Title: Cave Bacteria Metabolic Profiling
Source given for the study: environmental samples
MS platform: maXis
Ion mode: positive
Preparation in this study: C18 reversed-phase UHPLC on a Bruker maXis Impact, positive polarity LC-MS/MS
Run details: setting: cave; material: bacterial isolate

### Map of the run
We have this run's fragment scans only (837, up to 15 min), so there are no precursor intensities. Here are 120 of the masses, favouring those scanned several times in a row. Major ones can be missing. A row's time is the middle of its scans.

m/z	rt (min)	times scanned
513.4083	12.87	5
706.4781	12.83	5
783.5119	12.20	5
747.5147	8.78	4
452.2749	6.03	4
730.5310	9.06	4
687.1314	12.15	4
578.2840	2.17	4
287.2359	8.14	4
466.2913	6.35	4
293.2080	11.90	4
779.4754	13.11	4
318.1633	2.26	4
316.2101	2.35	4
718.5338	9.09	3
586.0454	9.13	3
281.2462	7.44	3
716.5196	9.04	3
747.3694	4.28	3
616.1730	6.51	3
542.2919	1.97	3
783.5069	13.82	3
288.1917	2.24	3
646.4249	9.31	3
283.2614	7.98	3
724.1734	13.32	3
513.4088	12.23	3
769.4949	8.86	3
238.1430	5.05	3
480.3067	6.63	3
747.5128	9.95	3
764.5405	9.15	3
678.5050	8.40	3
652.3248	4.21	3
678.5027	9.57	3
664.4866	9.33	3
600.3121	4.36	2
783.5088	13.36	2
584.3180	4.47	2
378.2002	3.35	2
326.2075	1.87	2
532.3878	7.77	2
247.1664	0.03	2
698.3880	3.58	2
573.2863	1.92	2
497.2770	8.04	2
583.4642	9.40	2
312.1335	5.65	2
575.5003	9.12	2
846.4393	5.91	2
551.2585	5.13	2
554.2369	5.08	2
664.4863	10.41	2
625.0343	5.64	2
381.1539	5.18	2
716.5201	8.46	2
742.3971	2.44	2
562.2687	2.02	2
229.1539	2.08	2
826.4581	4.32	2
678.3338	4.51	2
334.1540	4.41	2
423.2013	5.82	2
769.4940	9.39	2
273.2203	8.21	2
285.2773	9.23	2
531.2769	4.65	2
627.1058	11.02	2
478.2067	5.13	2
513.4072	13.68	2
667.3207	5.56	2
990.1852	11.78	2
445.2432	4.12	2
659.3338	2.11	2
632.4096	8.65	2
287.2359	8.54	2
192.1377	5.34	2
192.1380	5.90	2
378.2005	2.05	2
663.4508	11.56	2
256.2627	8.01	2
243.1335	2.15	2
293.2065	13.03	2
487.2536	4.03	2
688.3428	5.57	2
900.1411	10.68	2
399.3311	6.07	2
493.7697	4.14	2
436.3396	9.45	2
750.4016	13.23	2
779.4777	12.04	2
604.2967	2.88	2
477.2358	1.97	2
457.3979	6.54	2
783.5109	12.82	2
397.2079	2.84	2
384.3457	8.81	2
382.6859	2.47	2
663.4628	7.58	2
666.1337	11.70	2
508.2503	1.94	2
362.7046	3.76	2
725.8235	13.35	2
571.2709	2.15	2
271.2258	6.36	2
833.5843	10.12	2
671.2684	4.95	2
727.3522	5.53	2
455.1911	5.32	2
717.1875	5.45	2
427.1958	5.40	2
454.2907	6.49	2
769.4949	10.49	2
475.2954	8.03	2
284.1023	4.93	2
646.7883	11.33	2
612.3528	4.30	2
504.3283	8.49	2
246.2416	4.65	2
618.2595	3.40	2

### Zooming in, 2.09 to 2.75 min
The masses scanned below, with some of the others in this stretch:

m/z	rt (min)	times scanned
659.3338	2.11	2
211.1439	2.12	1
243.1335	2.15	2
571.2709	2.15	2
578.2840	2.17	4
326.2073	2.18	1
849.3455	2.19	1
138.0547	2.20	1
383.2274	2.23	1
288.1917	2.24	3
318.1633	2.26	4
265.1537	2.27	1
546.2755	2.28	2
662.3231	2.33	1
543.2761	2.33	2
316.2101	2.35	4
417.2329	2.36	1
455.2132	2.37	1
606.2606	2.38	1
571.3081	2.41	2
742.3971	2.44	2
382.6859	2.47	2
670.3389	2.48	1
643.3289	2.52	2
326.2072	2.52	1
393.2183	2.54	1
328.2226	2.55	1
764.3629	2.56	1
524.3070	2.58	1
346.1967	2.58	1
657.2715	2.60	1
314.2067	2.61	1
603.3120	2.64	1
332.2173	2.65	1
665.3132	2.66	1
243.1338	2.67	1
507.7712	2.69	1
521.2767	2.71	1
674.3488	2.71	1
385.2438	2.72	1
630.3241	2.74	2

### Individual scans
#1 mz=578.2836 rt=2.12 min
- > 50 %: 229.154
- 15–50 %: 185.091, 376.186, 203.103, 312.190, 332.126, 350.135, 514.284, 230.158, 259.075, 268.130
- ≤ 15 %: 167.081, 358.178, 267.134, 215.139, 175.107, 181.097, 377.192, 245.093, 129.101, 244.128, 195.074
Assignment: C24H44N5O9S+; most likely C24H43N5O9S as [M+H]+. No structure assigned.
Annotated peaks: m/z 267.134 C13H19N2O4+; m/z 229.154 C11H21N2O3+; m/z 215.139 C10H19N2O3+; m/z 203.103 C8H15N2O4+; m/z 185.091 C8H13N2O3+; m/z 181.097 C9H13N2O2+; m/z 175.107 C7H15N2O3+; m/z 167.081 C8H11N2O2+; m/z 129.101 C6H13N2O+

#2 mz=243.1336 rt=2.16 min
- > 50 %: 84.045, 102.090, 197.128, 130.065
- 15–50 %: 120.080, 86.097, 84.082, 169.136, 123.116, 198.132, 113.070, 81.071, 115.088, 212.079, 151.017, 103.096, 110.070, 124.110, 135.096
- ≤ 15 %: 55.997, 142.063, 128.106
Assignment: Ion formula probably C11H19N2O4+.
Annotated peaks: m/z 197.128 C10H17N2O2+ (loss of CH2O2); m/z 169.136 C9H17N2O+ (loss of C2H2O3); m/z 130.065 C9H8N+; m/z 128.106 C7H14NO+ (loss of C4H5NO3); m/z 123.116 C9H15+ (loss of C2H4N2O4); m/z 120.080 C8H10N+ (loss of C3H9NO4); m/z 115.088 C5H11N2O+ (loss of C6H8O3); m/z 113.070 C5H9N2O+ (loss of C6H10O3); m/z 102.090 C5H12NO+ (loss of C6H7NO3); m/z 86.097 C5H12N+ (loss of C6H7NO4); m/z 84.082 C5H10N+ (loss of C6H9NO4); m/z 84.045 C4H6NO+ (loss of C7H13NO3); m/z 81.071 C6H9+ (loss of C5H10N2O4)
Possible structures for C11H18N2O4 [M+H]+ (probability): Pyroglutamylleucine, CC(C)CC(NC(=O)C1CCC(=O)N1)C(=O)O 0.14; none of these 0.86

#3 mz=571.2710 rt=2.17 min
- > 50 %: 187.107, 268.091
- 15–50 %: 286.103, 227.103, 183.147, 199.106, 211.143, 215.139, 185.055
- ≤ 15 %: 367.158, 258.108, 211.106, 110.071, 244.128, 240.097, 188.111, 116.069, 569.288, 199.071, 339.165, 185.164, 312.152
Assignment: C24H39N6O10+; most likely C24H38N6O10 as [M+H]+. No structure assigned. A better scan would help confirm this.
Annotated peaks: m/z 286.103 C11H16N3O6+; m/z 258.108 C10H16N3O5+; m/z 215.139 C10H19N2O3+; m/z 211.143 C11H19N2O2+; m/z 187.107 C8H15N2O3+; m/z 185.164 C10H21N2O+; m/z 110.071 C5H8N3+

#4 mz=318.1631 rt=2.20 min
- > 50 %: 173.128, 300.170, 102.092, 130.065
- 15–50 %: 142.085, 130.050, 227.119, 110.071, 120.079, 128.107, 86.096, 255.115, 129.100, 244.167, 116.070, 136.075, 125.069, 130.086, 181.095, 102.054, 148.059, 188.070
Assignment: Ion formula probably C13H24N3O6+. A better scan would help confirm this.
Annotated peaks: m/z 244.167 C11H22N3O3+ (loss of C2H2O3); m/z 188.070 C11H10NO2+; m/z 173.128 C8H17N2O2+ (loss of C5H7NO4); m/z 142.085 C7H12NO2+ (loss of C6H12N2O4); m/z 136.075 C8H10NO+ (loss of C5H14N2O5); m/z 130.086 C6H12NO2+ (loss of C7H12N2O4); m/z 130.065 C9H8N+; m/z 130.050 C5H8NO3+ (loss of C8H16N2O3); m/z 128.107 C7H14NO+ (loss of C6H10N2O5); m/z 125.069 C6H9N2O+ (loss of C7H15NO5); m/z 120.079 C8H10N+ (loss of C5H14N2O6); m/z 116.070 C5H10NO2+; m/z 110.071 C5H8N3+; m/z 102.092 C5H12NO+; m/z 102.054 C4H8NO2+; m/z 86.096 C5H12N+

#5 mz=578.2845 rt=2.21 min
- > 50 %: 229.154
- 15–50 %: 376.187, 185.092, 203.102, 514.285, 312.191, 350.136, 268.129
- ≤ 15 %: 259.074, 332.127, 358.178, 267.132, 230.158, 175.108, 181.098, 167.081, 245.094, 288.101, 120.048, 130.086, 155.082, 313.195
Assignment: C24H44N5O9S+; most likely C24H43N5O9S as [M+H]+. No structure assigned.
Annotated peaks: m/z 268.129 C12H18N3O4+; m/z 229.154 C11H21N2O3+; m/z 203.102 C8H15N2O4+; m/z 185.092 C8H13N2O3+; m/z 181.098 C9H13N2O2+; m/z 175.108 C7H15N2O3+; m/z 167.081 C8H11N2O2+; m/z 155.082 C7H11N2O2+; m/z 130.086 C6H12NO2+; m/z 120.048 C4H10NOS+

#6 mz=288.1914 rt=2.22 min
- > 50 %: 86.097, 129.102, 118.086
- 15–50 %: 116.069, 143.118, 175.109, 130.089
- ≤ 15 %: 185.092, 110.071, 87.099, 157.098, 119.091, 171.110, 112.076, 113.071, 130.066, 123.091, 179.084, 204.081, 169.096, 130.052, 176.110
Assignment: C13H26N3O4+; most likely C13H25N3O4 as [M+H]+. No structure assigned.
Annotated peaks: m/z 185.092 C8H13N2O3+ (loss of C5H13NO); m/z 175.109 C7H15N2O3+ (loss of C6H11NO); m/z 169.096 C8H13N2O2+ (loss of C5H13NO2); m/z 157.098 C7H13N2O2+ (loss of C6H13NO2); m/z 143.118 C7H15N2O+ (loss of C6H11NO3); m/z 130.066 C9H8N+; m/z 129.102 C6H13N2O+ (loss of C7H13NO3); m/z 123.091 C7H11N2+ (loss of C6H15NO4); m/z 118.086 C5H12NO2+ (loss of C8H14N2O2); m/z 116.069 C5H10NO2+ (loss of C8H16N2O2); m/z 113.071 C5H9N2O+ (loss of C8H17NO3); m/z 112.076 C6H10NO+ (loss of C7H16N2O3); m/z 110.071 C5H8N3+ (loss of C8H18O4); m/z 86.097 C5H12N+
Possible structures for C13H25N3O4 [M+H]+ (probability): Ile-Gly-Val, CCC(C)C(N)C(=O)NCC(=O)NC(C(=O)O)C(C)C 0.13; Leu-Gly-Val, CC(C)CC(N)C(=O)NCC(=O)NC(C(=O)O)C(C)C 0.11; none of these 0.76

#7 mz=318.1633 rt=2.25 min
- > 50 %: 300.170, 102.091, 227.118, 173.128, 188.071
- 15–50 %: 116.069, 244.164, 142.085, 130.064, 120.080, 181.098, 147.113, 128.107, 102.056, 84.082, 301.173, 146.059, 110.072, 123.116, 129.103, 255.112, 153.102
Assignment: Mass differences fit C2H2O3 to 244.164. Low-mass fragments fit 116.069 C5H10NO2+, 102.056 C4H8NO2+, 84.082 C5H10N+.

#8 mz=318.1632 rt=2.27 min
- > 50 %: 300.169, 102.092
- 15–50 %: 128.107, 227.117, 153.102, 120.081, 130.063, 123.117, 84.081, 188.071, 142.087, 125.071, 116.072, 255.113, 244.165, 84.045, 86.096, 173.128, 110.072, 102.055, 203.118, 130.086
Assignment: Mass differences fit C2H2O3 to 244.165. Low-mass fragments fit 116.072 C5H10NO2+, 102.055 C4H8NO2+, 86.096 C5H12N+, 84.081 C5H10N+.

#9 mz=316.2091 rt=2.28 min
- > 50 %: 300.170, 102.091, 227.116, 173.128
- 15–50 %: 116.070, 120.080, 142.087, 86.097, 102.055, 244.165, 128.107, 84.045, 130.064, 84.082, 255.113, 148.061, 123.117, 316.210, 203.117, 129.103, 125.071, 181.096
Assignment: Ion formula probably C16H30NO5+. A better scan would help confirm this.
Annotated peaks: m/z 316.210 C16H30NO5+ precursor; m/z 148.061 C5H10NO4+ (loss of C11H20O); m/z 142.087 C7H12NO2+ (loss of C9H18O3); m/z 130.064 C9H8N+; m/z 128.107 C7H14NO+ (loss of C9H16O4); m/z 123.117 C9H15+ (loss of C7H15NO5); m/z 120.080 C8H10N+; m/z 116.070 C5H10NO2+; m/z 102.091 C5H12NO+; m/z 102.055 C4H8NO2+; m/z 86.097 C5H12N+; m/z 84.082 C5H10N+; m/z 84.045 C4H6NO+
Possible structures for C16H29NO5 [M+H]+ (probability): COC(=O)CCC(=O)OCCN1C(C)(C)CC(O)CC1(C)C 0.27; C=C(CC(=O)OC)OOCCN1C(C)(C)CC(O)CC1(C)C 0.05; COC(=O)CCC(=O)OCCN1C(C)(C)CCC(O)C1(C)C 0.04; none of these 0.64

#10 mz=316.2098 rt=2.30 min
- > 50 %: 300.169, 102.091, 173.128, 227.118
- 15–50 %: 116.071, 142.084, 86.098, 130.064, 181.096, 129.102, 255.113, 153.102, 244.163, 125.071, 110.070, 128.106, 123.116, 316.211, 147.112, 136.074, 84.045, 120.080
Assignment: Ion formula probably C16H30NO5+. A better scan would help confirm this.
Annotated peaks: m/z 316.211 C16H30NO5+ precursor; m/z 130.064 C9H8N+; m/z 128.106 C7H14NO+ (loss of C9H16O4); m/z 123.116 C9H15+ (loss of C7H15NO5); m/z 120.080 C8H10N+; m/z 116.071 C5H10NO2+; m/z 102.091 C5H12NO+; m/z 86.098 C5H12N+; m/z 84.045 C4H6NO+
Possible structures for C16H29NO5 [M+H]+ (probability): COC(=O)CCC(=O)OCCN1C(C)(C)CC(O)CC1(C)C 0.31; C=C(CC(=O)OC)OOCCN1C(C)(C)CC(O)CC1(C)C 0.06; COC(=O)CCC(=O)OCCN1C(C)(C)CCC(O)C1(C)C 0.04; none of these 0.59

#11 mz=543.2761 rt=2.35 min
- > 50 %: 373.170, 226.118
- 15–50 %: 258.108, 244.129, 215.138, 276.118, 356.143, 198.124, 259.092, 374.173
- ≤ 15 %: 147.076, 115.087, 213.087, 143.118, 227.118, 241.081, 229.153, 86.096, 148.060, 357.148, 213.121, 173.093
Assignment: C23H39N6O9+; most likely C23H38N6O9 as [M+H]+. No structure assigned.
Annotated peaks: m/z 258.108 C10H16N3O5+; m/z 244.129 C10H18N3O4+; m/z 229.153 C11H21N2O3+; m/z 227.118 C14H15N2O+; m/z 226.118 C10H16N3O3+; m/z 213.121 C5H17N4O5+; m/z 198.124 C9H16N3O2+; m/z 173.093 C7H13N2O3+; m/z 148.060 C5H10NO4+; m/z 147.076 C5H11N2O3+; m/z 143.118 C7H15N2O+; m/z 115.087 C5H11N2O+; m/z 86.096 C5H12N+

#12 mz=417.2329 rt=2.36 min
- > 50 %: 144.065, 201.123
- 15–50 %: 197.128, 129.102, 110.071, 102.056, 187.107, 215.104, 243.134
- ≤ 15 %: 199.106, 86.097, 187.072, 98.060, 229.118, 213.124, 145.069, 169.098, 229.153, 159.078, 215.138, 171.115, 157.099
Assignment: C18H33N4O7+; most likely C18H32N4O7 as [M+H]+. No structure assigned. A better scan would help confirm this.
Annotated peaks: m/z 243.134 C11H19N2O4+ (loss of C7H14N2O3); m/z 229.153 C11H21N2O3+ (loss of C7H12N2O4); m/z 229.118 C10H17N2O4+ (loss of C8H16N2O3); m/z 215.138 C10H19N2O3+; m/z 215.104 C9H15N2O4+; m/z 213.124 C10H17N2O3+; m/z 201.123 C9H17N2O3+; m/z 197.128 C10H17N2O2+; m/z 187.107 C8H15N2O3+; m/z 187.072 C7H11N2O4+; m/z 171.115 C8H15N2O2+; m/z 169.098 C8H13N2O2+; m/z 159.078 C6H11N2O3+; m/z 144.065 C6H10NO3+; m/z 129.102 C6H13N2O+; m/z 110.071 C5H8N3+; m/z 102.056 C4H8NO2+; m/z 98.060 C5H8NO+; m/z 86.097 C5H12N+

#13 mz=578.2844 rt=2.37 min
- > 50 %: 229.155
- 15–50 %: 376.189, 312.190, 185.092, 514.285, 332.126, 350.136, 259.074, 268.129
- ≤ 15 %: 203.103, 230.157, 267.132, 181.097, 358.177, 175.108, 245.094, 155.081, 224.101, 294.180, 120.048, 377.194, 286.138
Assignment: C24H44N5O9S+; most likely C24H43N5O9S as [M+H]+. No structure assigned.
Annotated peaks: m/z 268.129 C12H18N3O4+; m/z 229.155 C11H21N2O3+; m/z 203.103 C8H15N2O4+; m/z 185.092 C8H13N2O3+; m/z 181.097 C9H13N2O2+; m/z 175.108 C7H15N2O3+; m/z 155.081 C7H11N2O2+; m/z 120.048 C4H10NOS+

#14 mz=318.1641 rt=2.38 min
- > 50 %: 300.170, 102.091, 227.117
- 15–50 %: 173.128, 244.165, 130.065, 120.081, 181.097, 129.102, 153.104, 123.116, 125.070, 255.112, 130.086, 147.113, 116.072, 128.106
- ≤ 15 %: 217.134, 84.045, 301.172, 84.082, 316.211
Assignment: Ion formula probably C13H24N3O6+. A better scan would help confirm this.
Annotated peaks: m/z 244.165 C11H22N3O3+ (loss of C2H2O3); m/z 181.097 C9H13N2O2+ (loss of C4H11NO4); m/z 173.128 C8H17N2O2+ (loss of C5H7NO4); m/z 153.104 C8H13N2O+ (loss of C5H11NO5); m/z 147.113 C6H15N2O2+ (loss of C7H9NO4); m/z 130.086 C6H12NO2+ (loss of C7H12N2O4); m/z 130.065 C9H8N+; m/z 129.102 C6H13N2O+ (loss of C7H11NO5); m/z 128.106 C7H14NO+ (loss of C6H10N2O5); m/z 125.070 C6H9N2O+ (loss of C7H15NO5); m/z 123.116 C9H15+ (loss of C4H9N3O6); m/z 120.081 C8H10N+ (loss of C5H14N2O6); m/z 116.072 C5H10NO2+; m/z 102.091 C5H12NO+; m/z 84.082 C5H10N+; m/z 84.045 C4H6NO+

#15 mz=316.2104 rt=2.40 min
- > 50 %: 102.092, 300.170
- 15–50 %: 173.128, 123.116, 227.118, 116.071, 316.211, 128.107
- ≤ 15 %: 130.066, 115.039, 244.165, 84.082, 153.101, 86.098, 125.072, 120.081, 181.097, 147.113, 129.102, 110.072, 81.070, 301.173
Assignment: Ion formula probably C16H30NO5+. A better scan would help confirm this.
Annotated peaks: m/z 316.211 C16H30NO5+ precursor; m/z 130.066 C9H8N+; m/z 128.107 C7H14NO+ (loss of C9H16O4); m/z 123.116 C9H15+ (loss of C7H15NO5); m/z 120.081 C8H10N+; m/z 116.071 C5H10NO2+; m/z 115.039 C5H7O3+; m/z 102.092 C5H12NO+; m/z 86.098 C5H12N+; m/z 84.082 C5H10N+; m/z 81.070 C6H9+
Possible structures for C16H29NO5 [M+H]+ (probability): COC(=O)CCC(=O)OCCN1C(C)(C)CC(O)CC1(C)C 0.31; C=C(CC(=O)OC)OOCCN1C(C)(C)CC(O)CC1(C)C 0.06; COC(=O)CCC(=O)OCCN1C(C)(C)CCC(O)C1(C)C 0.04; none of these 0.59

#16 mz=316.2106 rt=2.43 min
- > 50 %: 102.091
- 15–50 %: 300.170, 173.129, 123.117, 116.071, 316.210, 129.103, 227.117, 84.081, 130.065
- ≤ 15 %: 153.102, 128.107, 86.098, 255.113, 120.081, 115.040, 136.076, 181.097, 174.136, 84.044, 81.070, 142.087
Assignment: C16H30NO5+; most likely C16H29NO5 as [M+H]+. No structure assigned. A better scan would help confirm this.
Annotated peaks: m/z 316.210 C16H30NO5+ precursor; m/z 142.087 C7H12NO2+ (loss of C9H18O3); m/z 136.076 C8H10NO+; m/z 130.065 C9H8N+; m/z 128.107 C7H14NO+ (loss of C9H16O4); m/z 123.117 C9H15+ (loss of C7H15NO5); m/z 120.081 C8H10N+; m/z 116.071 C5H10NO2+; m/z 115.040 C5H7O3+; m/z 102.091 C5H12NO+; m/z 86.098 C5H12N+; m/z 84.081 C5H10N+; m/z 84.044 C4H6NO+; m/z 81.070 C6H9+
Possible structures for C16H29NO5 [M+H]+ (probability): COC(=O)CCC(=O)OCCN1C(C)(C)CC(O)CC1(C)C 0.31; C=C(CC(=O)OC)OOCCN1C(C)(C)CC(O)CC1(C)C 0.06; COC(=O)CCC(=O)OCCN1C(C)(C)CCC(O)C1(C)C 0.04; none of these 0.59

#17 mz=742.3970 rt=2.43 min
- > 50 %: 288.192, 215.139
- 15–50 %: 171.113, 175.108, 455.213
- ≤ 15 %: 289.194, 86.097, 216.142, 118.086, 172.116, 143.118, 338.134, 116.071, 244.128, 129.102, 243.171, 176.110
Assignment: Low-mass fragments fit 118.086 C5H12NO2+, 86.097 C5H12N+.

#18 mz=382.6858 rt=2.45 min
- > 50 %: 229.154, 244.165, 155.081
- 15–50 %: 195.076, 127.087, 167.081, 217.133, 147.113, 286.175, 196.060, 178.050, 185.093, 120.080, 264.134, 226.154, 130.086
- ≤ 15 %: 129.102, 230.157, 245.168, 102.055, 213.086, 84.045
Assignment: Low-mass fragments fit 102.055 C4H8NO2+, 84.045 C4H6NO+.

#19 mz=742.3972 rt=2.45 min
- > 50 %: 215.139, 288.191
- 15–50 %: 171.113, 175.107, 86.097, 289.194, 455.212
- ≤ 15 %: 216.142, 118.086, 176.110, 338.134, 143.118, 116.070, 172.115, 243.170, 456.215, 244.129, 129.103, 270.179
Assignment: Low-mass fragments fit 118.086 C5H12NO2+, 86.097 C5H12N+.

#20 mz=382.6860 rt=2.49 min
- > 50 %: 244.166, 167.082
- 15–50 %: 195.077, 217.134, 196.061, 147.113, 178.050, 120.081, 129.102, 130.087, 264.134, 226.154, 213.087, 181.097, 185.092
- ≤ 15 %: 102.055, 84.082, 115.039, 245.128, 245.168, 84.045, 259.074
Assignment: Low-mass fragments fit 102.055 C4H8NO2+, 84.082 C5H10N+.

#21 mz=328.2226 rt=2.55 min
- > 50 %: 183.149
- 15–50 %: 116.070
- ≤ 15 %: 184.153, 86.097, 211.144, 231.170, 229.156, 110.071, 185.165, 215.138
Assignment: C16H30N3O4+; most likely C16H29N3O4 as [M+H]+. No structure assigned.
Annotated peaks: m/z 231.170 C11H23N2O3+ (loss of C5H7NO); m/z 229.156 C11H21N2O3+ (loss of C5H9NO); m/z 211.144 C11H19N2O2+ (loss of C5H11NO2); m/z 183.149 C10H19N2O+ (loss of C6H11NO3); m/z 116.070 C5H10NO2+; m/z 110.071 C5H8N3+; m/z 86.097 C5H12N+
Possible structures for C16H29N3O4 [M+H]+ (probability): Val-Leu-Pro, CC(C)CC(NC(=O)C(N)C(C)C)C(=O)N1CCCC1C(=O)O 0.29; Val-Ile-Pro, CCC(C)C(NC(=O)C(N)C(C)C)C(=O)N1CCCC1C(=O)O 0.15; Ile-Val-Pro, CCC(C)C(N)C(=O)NC(C(=O)N1CCCC1C(=O)O)C(C)C 0.03; Leu-Val-Pro, CC(C)CC(N)C(=O)NC(C(=O)N1CCCC1C(=O)O)C(C)C 0.03; none of these 0.50

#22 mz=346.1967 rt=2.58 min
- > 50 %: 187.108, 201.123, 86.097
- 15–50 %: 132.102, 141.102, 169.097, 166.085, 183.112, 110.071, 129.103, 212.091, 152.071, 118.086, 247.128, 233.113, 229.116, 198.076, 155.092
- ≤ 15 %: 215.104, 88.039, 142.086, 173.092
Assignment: [M+H]+ of C15H27N3O6; a weak lead is Leu-Asp-Val, CC(C)CC(N)C(=O)NC(CC(=O)O)C(=O)NC(C(=O)O)C(C)C or something close to it.
Annotated peaks: m/z 247.128 C10H19N2O5+ (loss of C5H9NO); m/z 233.113 C9H17N2O5+ (loss of C6H11NO); m/z 229.116 C10H17N2O4+ (loss of C5H11NO2); m/z 215.104 C9H15N2O4+ (loss of C6H13NO2); m/z 212.091 C10H14NO4+ (loss of C5H14N2O2); m/z 201.123 C9H17N2O3+ (loss of C6H11NO3); m/z 198.076 C9H12NO4+ (loss of C6H16N2O2); m/z 187.108 C8H15N2O3+ (loss of C7H13NO3); m/z 183.112 C9H15N2O2+ (loss of C6H13NO4); m/z 173.092 C7H13N2O3+ (loss of C8H15NO3); m/z 169.097 C8H13N2O2+ (loss of C7H15NO4); m/z 166.085 C9H12NO2+ (loss of C6H16N2O4); m/z 152.071 C8H10NO2+ (loss of C7H18N2O4); m/z 142.086 C7H12NO2+; m/z 141.102 C7H13N2O+; m/z 132.102 C6H14NO2+; m/z 129.103 C6H13N2O+; m/z 118.086 C5H12NO2+; m/z 110.071 C5H8N3+; m/z 88.039 C3H6NO2+; m/z 86.097 C5H12N+

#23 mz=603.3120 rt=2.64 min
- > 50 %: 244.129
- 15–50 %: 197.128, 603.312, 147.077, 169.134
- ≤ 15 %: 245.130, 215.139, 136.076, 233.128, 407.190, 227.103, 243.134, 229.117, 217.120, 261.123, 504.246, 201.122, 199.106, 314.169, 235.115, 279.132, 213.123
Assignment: Likely CC(C)C(N)C(=O)N1CCCC1C(=O)NC(Cc1ccc(O)cc1)C(=O)N1CCCC1C(=O)NC(CCC(N)=O)C(=O)O or a close isomer (C29H42N6O8, [M+H]+).
Annotated peaks: m/z 603.312 C29H43N6O8+ precursor; m/z 504.246 C24H34N5O7+ (loss of C5H9NO); m/z 261.123 C14H17N2O3+; m/z 244.129 C10H18N3O4+; m/z 233.128 C13H17N2O2+; m/z 215.139 C10H19N2O3+; m/z 213.123 C10H17N2O3+; m/z 197.128 C10H17N2O2+; m/z 169.134 C9H17N2O+; m/z 147.077 C5H11N2O3+; m/z 136.076 C8H10NO+

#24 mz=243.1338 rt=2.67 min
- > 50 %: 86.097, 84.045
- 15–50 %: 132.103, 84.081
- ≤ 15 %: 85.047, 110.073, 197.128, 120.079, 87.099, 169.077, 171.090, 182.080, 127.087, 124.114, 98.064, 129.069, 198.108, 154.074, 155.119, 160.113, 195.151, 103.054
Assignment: C11H19N2O4+; most likely C11H18N2O4 as [M+H]+. No structure assigned.
Annotated peaks: m/z 197.128 C10H17N2O2+ (loss of CH2O2); m/z 182.080 C9H12NO3+ (loss of C2H7NO); m/z 171.090 C11H11N2+; m/z 155.119 C8H15N2O+ (loss of C3H4O3); m/z 132.103 C6H14NO2+ (loss of C5H5NO2); m/z 129.069 C10H9+; m/z 127.087 C6H11N2O+ (loss of C5H8O3); m/z 124.114 C8H14N+ (loss of C3H5NO4); m/z 120.079 C8H10N+ (loss of C3H9NO4); m/z 103.054 C8H7+; m/z 86.097 C5H12N+ (loss of C6H7NO4); m/z 84.081 C5H10N+ (loss of C6H9NO4); m/z 84.045 C4H6NO+ (loss of C7H13NO3)
Possible structures for C11H18N2O4 [M+H]+ (probability): Pyroglutamylleucine, CC(C)CC(NC(=O)C1CCC(=O)N1)C(=O)O 0.12; PyroglutamylIsoleucine, CCC(C)C(NC(=O)C1CCC(=O)N1)C(=O)O 0.04; none of these 0.84

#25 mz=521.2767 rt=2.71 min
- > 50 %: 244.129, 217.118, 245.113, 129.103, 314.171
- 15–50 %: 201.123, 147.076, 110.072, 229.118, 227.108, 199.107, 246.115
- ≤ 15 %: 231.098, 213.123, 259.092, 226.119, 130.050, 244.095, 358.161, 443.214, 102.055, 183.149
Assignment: Low-mass fragments fit 102.055 C4H8NO2+.

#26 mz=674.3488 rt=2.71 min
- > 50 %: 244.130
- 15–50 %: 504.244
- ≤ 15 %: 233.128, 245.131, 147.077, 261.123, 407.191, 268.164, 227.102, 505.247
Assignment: [M+H]+ of C32H47N7O9; a weak lead is CC(N)C(=O)NC(C(=O)N1CCCC1C(=O)NC(Cc1ccc(O)cc1)C(=O)N1CCCC1C(=O)NC(CCC(N)=O)C(=O)O)C(C)C or something close to it.
Annotated peaks: m/z 261.123 C14H17N2O3+; m/z 233.128 C13H17N2O2+; m/z 147.077 C5H11N2O3+

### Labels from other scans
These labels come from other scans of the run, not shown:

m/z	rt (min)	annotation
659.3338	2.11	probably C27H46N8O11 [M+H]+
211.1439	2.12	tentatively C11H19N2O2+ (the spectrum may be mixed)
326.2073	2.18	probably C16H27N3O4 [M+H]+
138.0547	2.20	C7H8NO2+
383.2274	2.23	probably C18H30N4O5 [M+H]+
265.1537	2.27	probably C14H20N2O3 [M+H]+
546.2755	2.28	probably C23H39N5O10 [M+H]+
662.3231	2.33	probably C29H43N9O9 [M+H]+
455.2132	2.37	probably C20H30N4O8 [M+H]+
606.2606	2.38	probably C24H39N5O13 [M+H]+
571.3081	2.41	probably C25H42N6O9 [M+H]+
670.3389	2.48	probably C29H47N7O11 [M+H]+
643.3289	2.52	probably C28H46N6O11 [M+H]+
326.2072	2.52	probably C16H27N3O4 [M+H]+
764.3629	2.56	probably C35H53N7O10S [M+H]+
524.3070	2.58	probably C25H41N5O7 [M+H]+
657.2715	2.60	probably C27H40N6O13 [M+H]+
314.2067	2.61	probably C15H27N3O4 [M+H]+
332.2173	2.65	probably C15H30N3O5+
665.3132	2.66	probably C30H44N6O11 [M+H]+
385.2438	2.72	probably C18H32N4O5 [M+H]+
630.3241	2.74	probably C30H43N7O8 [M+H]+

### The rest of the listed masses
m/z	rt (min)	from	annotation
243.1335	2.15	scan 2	tentatively C11H19N2O4+
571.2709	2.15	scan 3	probably C24H38N6O10 [M+H]+
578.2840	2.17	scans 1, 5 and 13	probably C24H43N5O9S [M+H]+
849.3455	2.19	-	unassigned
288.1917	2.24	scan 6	probably C13H25N3O4 [M+H]+
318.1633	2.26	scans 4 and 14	tentatively C13H24N3O6+
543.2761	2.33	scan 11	probably C23H38N6O9 [M+H]+
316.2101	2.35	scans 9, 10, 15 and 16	probably C16H29NO5 [M+H]+
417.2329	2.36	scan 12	probably C18H32N4O7 [M+H]+
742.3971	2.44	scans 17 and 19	unassigned
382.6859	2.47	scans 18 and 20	unassigned
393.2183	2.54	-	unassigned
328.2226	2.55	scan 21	probably C16H29N3O4 [M+H]+
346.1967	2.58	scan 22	tentatively Leu-Asp-Val or an isomer, C15H27N3O6 [M+H]+
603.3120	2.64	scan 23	likely CC(C)C(N)C(=O)N1CCCC1C(=O)NC(Cc1ccc(O)cc1)C(=O)N1CCCC1C(=O)NC(CCC(N)=O)C(=O)O or an isomer, C29H42N6O8 [M+H]+
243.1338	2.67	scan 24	probably C11H18N2O4 [M+H]+
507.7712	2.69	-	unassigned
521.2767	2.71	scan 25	unassigned
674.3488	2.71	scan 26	tentatively CC(N)C(=O)NC(C(=O)N1CCCC1C(=O)NC(Cc1ccc(O)cc1)C(=O)N1CCCC1C(=O)NC(CCC(N)=O)C(=O)O)C(C)C or an isomer, C32H47N7O9 [M+H]+